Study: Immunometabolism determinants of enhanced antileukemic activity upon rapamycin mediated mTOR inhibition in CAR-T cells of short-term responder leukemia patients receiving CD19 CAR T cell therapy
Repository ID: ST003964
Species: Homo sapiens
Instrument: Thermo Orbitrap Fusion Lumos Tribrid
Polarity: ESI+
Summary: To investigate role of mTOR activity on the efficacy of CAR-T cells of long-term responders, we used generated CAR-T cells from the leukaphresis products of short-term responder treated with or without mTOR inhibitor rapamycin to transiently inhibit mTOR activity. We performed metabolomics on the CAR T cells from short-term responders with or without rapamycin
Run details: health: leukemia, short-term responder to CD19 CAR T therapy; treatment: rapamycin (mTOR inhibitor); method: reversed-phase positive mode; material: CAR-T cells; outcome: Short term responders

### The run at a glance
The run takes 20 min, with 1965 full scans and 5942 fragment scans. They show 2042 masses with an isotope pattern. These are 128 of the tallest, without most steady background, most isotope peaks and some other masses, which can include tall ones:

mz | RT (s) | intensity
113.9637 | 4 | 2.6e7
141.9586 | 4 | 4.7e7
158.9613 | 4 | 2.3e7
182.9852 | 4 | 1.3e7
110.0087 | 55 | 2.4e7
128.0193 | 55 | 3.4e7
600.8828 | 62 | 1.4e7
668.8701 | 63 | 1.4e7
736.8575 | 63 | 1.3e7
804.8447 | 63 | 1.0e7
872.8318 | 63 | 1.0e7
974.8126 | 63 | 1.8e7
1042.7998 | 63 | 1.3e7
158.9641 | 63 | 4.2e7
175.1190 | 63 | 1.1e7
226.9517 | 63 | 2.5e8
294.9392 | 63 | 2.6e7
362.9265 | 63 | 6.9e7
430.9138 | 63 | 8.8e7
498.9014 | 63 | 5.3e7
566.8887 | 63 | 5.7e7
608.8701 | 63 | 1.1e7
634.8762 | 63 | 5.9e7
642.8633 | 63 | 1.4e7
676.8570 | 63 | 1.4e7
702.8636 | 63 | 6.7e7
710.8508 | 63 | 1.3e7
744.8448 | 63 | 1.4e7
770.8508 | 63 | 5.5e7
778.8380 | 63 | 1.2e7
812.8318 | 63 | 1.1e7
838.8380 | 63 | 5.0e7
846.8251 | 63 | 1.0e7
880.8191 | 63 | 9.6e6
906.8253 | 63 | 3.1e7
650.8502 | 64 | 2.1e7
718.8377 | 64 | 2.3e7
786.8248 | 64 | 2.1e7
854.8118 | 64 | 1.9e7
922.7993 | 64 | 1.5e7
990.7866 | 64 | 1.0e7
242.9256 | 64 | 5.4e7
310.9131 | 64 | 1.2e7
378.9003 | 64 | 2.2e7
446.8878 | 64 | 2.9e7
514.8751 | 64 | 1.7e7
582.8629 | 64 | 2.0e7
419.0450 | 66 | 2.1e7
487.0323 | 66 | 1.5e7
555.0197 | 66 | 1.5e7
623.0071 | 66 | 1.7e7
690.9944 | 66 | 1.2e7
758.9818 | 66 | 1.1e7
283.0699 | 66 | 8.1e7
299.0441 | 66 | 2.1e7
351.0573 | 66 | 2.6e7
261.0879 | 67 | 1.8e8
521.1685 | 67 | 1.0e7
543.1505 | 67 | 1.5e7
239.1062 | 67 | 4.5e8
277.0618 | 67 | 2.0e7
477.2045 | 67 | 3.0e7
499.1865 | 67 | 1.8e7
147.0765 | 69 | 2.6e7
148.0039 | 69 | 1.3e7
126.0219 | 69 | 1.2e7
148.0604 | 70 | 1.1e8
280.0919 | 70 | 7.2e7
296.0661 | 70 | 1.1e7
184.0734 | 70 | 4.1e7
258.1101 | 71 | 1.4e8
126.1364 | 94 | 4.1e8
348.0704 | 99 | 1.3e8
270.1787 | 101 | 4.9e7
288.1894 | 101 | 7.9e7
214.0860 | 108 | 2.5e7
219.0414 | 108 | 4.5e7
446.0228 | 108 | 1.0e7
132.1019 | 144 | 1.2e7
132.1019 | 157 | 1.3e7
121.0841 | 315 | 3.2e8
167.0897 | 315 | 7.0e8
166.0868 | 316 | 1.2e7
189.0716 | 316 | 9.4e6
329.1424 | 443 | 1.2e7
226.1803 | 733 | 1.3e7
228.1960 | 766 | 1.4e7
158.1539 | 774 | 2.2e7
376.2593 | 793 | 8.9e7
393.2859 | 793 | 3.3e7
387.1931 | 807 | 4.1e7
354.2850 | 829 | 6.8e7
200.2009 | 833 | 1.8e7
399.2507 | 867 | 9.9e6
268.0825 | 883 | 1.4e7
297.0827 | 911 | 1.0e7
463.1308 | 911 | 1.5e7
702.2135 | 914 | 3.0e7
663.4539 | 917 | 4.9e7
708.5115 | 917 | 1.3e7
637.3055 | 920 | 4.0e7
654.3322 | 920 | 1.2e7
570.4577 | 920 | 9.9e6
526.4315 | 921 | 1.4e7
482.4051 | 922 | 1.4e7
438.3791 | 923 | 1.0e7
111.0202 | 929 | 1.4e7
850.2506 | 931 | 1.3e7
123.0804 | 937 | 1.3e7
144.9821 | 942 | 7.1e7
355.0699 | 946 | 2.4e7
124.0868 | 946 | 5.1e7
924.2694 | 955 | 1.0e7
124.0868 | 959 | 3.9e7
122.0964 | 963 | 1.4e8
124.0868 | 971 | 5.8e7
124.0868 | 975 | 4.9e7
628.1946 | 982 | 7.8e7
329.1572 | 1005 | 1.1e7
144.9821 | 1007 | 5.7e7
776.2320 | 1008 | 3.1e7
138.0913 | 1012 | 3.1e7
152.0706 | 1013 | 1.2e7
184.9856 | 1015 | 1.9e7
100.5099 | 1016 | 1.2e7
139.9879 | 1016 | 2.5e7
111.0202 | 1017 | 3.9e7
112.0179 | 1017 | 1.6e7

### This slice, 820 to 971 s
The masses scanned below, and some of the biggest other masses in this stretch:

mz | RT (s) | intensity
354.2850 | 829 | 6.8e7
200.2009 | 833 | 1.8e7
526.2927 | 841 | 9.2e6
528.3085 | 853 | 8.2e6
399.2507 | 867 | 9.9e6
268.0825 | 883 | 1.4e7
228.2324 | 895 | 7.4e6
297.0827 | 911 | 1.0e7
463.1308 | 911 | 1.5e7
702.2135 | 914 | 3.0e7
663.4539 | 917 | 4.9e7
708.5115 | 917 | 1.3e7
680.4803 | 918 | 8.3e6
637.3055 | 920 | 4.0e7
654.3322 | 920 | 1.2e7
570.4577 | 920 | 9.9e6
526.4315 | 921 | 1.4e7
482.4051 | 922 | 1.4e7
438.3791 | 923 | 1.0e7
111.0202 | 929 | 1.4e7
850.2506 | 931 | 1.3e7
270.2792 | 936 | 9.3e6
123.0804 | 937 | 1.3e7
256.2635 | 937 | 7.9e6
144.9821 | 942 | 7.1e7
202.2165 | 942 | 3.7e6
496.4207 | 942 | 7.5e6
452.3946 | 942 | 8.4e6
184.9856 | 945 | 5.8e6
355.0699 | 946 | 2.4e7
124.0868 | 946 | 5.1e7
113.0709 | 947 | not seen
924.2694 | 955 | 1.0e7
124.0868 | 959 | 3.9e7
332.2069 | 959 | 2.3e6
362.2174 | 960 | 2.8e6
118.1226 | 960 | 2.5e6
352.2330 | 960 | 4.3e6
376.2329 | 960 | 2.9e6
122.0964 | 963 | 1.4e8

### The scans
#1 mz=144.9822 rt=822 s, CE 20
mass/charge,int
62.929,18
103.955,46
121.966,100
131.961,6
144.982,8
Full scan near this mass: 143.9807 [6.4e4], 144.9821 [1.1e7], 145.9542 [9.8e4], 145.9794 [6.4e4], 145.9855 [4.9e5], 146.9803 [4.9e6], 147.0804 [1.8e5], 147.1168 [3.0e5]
Likely inorganic or metal-containing ion. Confidence 0.80.

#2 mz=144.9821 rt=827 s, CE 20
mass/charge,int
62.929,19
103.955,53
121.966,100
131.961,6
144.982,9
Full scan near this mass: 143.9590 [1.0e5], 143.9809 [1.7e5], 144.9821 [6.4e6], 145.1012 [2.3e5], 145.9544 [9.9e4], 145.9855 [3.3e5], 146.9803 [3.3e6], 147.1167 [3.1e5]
Likely inorganic or metal-containing ion. Confidence 0.80.

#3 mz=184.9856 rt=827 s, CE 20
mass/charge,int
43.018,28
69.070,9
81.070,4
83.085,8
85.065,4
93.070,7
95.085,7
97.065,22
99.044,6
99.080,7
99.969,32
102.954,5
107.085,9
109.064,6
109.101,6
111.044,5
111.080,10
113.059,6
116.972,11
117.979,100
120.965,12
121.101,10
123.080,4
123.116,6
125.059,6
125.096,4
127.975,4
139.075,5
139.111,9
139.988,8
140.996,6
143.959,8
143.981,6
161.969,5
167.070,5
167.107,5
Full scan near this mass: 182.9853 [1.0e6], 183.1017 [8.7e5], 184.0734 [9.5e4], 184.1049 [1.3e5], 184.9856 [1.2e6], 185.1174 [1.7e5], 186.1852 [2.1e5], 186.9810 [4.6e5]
Likely inorganic or metal-containing ion. This scan alone may not settle the call. Confidence 0.78.

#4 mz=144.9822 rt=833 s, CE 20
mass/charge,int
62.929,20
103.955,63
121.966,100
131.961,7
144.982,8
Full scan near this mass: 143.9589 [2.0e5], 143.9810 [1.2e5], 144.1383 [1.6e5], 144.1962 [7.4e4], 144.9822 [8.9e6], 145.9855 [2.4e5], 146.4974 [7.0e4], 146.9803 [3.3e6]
Likely inorganic or metal-containing ion. Confidence 0.80.

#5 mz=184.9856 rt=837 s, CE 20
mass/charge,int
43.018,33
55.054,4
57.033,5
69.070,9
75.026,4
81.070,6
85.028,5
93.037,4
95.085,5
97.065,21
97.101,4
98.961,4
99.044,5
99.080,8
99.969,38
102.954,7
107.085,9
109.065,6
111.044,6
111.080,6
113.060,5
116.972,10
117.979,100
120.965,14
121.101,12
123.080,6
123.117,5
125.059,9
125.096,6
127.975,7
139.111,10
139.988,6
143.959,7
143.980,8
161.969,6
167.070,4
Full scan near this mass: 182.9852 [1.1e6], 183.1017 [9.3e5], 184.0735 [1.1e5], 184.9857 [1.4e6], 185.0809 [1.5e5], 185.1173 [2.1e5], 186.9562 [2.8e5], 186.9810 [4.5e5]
Likely inorganic or metal-containing ion. This scan alone may not settle the call. Confidence 0.78.

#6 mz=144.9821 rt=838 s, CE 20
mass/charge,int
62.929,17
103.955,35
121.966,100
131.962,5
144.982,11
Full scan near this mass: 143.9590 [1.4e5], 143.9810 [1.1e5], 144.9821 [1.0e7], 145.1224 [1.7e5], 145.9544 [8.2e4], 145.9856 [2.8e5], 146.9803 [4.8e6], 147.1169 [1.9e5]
Likely inorganic or metal-containing ion. Confidence 0.80.

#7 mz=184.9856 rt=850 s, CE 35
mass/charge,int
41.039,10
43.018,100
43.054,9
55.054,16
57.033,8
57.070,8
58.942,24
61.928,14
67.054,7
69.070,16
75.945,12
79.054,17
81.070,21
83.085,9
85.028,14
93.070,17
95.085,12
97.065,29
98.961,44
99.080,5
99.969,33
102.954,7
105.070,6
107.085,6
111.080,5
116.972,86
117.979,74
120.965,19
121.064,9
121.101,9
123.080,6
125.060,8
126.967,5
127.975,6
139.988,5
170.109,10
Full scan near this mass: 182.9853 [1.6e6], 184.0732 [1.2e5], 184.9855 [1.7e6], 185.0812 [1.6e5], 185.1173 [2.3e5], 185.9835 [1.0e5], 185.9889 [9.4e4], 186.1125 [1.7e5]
Likely inorganic or metal-containing ion. Confidence 0.80.

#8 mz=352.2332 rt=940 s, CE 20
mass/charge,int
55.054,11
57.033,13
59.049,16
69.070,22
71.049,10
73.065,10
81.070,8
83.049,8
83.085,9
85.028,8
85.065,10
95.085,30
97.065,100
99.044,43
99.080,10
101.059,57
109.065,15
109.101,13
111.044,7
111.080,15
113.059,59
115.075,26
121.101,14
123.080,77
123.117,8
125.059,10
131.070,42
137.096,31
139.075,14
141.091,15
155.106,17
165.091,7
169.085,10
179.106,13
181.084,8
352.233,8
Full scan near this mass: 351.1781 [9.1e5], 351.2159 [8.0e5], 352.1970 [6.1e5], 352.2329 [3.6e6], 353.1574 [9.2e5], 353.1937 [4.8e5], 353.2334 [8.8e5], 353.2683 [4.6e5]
Likely formula C16H30O7 ([M+NH4]+, ion C16H34NO7+). Confidence 0.94.

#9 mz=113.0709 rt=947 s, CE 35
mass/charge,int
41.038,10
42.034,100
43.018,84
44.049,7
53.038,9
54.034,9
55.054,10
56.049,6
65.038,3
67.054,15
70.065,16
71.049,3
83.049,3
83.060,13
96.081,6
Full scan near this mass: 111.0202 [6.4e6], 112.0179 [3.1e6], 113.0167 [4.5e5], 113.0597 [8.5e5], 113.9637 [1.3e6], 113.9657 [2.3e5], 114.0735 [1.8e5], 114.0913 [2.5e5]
Likely formula C5H8N2O ([M+H]+, ion C5H9N2O+). Confidence 0.97. Likely class: Azoles.
Possible structures for C5H8N2O [M+H]+ (probability): (1-methylpyrazol-4-yl)methanol, Cn1cc(CO)cn1 6%; (3-methylimidazol-4-yl)methanol, Cn1cncc1CO 6%; something else 88%

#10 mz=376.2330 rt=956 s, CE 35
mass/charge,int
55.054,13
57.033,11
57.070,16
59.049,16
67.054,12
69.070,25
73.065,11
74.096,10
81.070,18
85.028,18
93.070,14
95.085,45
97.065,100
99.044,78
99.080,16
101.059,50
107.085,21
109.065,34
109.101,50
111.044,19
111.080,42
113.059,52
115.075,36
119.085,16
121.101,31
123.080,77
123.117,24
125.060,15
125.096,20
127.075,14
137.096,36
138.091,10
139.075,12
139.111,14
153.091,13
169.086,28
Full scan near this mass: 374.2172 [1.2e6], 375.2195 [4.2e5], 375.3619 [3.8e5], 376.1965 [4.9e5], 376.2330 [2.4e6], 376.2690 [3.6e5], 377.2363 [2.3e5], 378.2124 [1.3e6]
Ion formula C18H34NO7+; adduct and structure open. Confidence 0.98.

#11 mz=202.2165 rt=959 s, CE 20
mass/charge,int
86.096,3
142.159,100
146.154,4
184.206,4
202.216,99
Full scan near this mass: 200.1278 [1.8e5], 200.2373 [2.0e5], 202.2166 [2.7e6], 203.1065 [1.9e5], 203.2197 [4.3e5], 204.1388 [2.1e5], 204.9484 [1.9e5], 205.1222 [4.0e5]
Likely formula C12H27NO ([M+H]+, ion C12H28NO+). Confidence 0.87.

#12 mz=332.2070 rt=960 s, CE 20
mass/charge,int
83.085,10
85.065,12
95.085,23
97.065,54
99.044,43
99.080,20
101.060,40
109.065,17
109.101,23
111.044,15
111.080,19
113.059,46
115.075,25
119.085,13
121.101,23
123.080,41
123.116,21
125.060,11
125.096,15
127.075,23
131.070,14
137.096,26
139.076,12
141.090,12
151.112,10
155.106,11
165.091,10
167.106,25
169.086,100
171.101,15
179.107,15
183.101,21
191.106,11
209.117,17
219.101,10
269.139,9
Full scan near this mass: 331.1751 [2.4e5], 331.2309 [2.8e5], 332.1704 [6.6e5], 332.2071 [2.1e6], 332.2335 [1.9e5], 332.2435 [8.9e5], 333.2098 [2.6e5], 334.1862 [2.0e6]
Best ion formula, uncertain: C16H30NO6+. Confidence 0.61.

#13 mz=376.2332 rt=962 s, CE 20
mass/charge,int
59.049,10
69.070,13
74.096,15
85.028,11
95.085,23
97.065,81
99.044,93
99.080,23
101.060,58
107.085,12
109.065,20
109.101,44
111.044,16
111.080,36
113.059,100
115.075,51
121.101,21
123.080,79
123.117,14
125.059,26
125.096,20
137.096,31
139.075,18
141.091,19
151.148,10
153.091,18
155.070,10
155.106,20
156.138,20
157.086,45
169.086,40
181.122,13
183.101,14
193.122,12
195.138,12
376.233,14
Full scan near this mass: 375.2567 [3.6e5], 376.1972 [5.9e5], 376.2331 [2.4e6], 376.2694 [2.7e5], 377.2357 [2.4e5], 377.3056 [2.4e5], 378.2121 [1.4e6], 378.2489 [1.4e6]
Ion formula C18H34NO7+; adduct and structure open. Confidence 0.98.

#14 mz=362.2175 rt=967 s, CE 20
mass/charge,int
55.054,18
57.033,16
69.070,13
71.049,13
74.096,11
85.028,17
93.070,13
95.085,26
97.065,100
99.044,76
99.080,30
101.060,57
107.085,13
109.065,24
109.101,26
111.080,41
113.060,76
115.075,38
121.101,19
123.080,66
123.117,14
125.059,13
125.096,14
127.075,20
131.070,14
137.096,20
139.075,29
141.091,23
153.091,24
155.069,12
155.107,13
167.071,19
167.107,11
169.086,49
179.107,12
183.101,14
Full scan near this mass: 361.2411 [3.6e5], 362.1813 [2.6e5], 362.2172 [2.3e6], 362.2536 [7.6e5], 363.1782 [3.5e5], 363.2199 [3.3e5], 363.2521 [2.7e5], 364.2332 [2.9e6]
Ion formula C17H32NO7+; adduct and structure open. Confidence 0.98.

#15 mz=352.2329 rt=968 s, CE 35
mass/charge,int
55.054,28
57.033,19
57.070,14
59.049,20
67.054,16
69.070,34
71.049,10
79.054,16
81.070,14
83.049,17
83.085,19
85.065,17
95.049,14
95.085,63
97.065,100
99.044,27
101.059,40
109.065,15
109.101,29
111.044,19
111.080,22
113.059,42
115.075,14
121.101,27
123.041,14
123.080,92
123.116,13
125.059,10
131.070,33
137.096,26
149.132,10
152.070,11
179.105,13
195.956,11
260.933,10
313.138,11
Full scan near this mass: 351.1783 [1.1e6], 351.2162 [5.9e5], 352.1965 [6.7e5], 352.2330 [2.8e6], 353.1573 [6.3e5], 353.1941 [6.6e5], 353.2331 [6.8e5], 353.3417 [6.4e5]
Likely formula C16H30O7 ([M+NH4]+, ion C16H34NO7+). Confidence 0.92.

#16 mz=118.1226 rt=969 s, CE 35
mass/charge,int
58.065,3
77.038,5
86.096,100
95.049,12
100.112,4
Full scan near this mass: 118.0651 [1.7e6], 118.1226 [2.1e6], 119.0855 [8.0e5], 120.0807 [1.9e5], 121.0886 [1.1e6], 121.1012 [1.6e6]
Ion formula C6H16NO+; adduct and structure open. Confidence 1.00.
Possible structures for C6H15NO [M+H]+ (probability): N,N-diethylethanamine oxide, CC[N+]([O-])(CC)CC 11%; something else 89%

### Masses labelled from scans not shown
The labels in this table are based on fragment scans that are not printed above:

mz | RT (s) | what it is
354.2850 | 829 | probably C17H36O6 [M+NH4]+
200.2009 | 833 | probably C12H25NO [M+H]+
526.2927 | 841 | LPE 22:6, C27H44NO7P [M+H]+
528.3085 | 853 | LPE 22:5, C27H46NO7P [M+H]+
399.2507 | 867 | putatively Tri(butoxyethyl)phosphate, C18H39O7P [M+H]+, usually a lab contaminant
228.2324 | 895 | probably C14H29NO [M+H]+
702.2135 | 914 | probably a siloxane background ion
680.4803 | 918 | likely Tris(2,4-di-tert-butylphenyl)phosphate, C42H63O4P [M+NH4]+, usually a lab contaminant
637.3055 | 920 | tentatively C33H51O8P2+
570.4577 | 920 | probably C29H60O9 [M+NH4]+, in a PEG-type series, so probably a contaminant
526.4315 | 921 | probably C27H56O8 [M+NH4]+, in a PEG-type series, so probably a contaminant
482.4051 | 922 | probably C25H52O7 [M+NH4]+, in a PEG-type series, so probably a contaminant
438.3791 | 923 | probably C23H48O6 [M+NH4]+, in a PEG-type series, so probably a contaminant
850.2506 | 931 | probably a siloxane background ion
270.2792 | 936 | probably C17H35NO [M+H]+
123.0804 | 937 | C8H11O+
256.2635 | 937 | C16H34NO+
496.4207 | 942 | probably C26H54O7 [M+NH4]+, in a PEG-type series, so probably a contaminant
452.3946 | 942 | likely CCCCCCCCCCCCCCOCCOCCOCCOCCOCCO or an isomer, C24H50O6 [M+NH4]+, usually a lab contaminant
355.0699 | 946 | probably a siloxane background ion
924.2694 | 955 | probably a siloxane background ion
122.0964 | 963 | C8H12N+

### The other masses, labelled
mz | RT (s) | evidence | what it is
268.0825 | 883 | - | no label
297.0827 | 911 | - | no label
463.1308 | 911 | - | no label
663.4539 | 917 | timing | probably [M+H]+ of the molecule that gives 680.4803 (likely Tris(2,4-di-tert-butylphenyl)phosphate), usually a lab contaminant
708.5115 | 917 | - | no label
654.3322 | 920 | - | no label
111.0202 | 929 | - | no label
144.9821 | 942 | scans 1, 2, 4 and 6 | probably an inorganic or metal-containing ion
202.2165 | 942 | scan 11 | probably C12H27NO [M+H]+
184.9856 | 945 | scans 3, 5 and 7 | probably an inorganic or metal-containing ion
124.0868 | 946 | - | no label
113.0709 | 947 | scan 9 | probably C5H8N2O [M+H]+ (not in the survey scan, so doubtful)
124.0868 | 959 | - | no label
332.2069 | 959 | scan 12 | tentatively C16H30NO6+, in a PEG-type series, so probably a contaminant
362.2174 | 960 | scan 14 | C17H32NO7+, in a PEG-type series, so probably a contaminant
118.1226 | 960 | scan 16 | C6H16NO+
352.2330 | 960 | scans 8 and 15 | probably C16H30O7 [M+NH4]+
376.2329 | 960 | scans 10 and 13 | C18H34NO7+, in a PEG-type series, so probably a contaminant

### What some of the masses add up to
- At 918 s, 2 masses probably come from one molecule, likely Tris(2,4-di-tert-butylphenyl)phosphate (C42H63O4P), usually a lab contaminant: 680.4803 [M+NH4]+ and 663.4539 [M+H]+.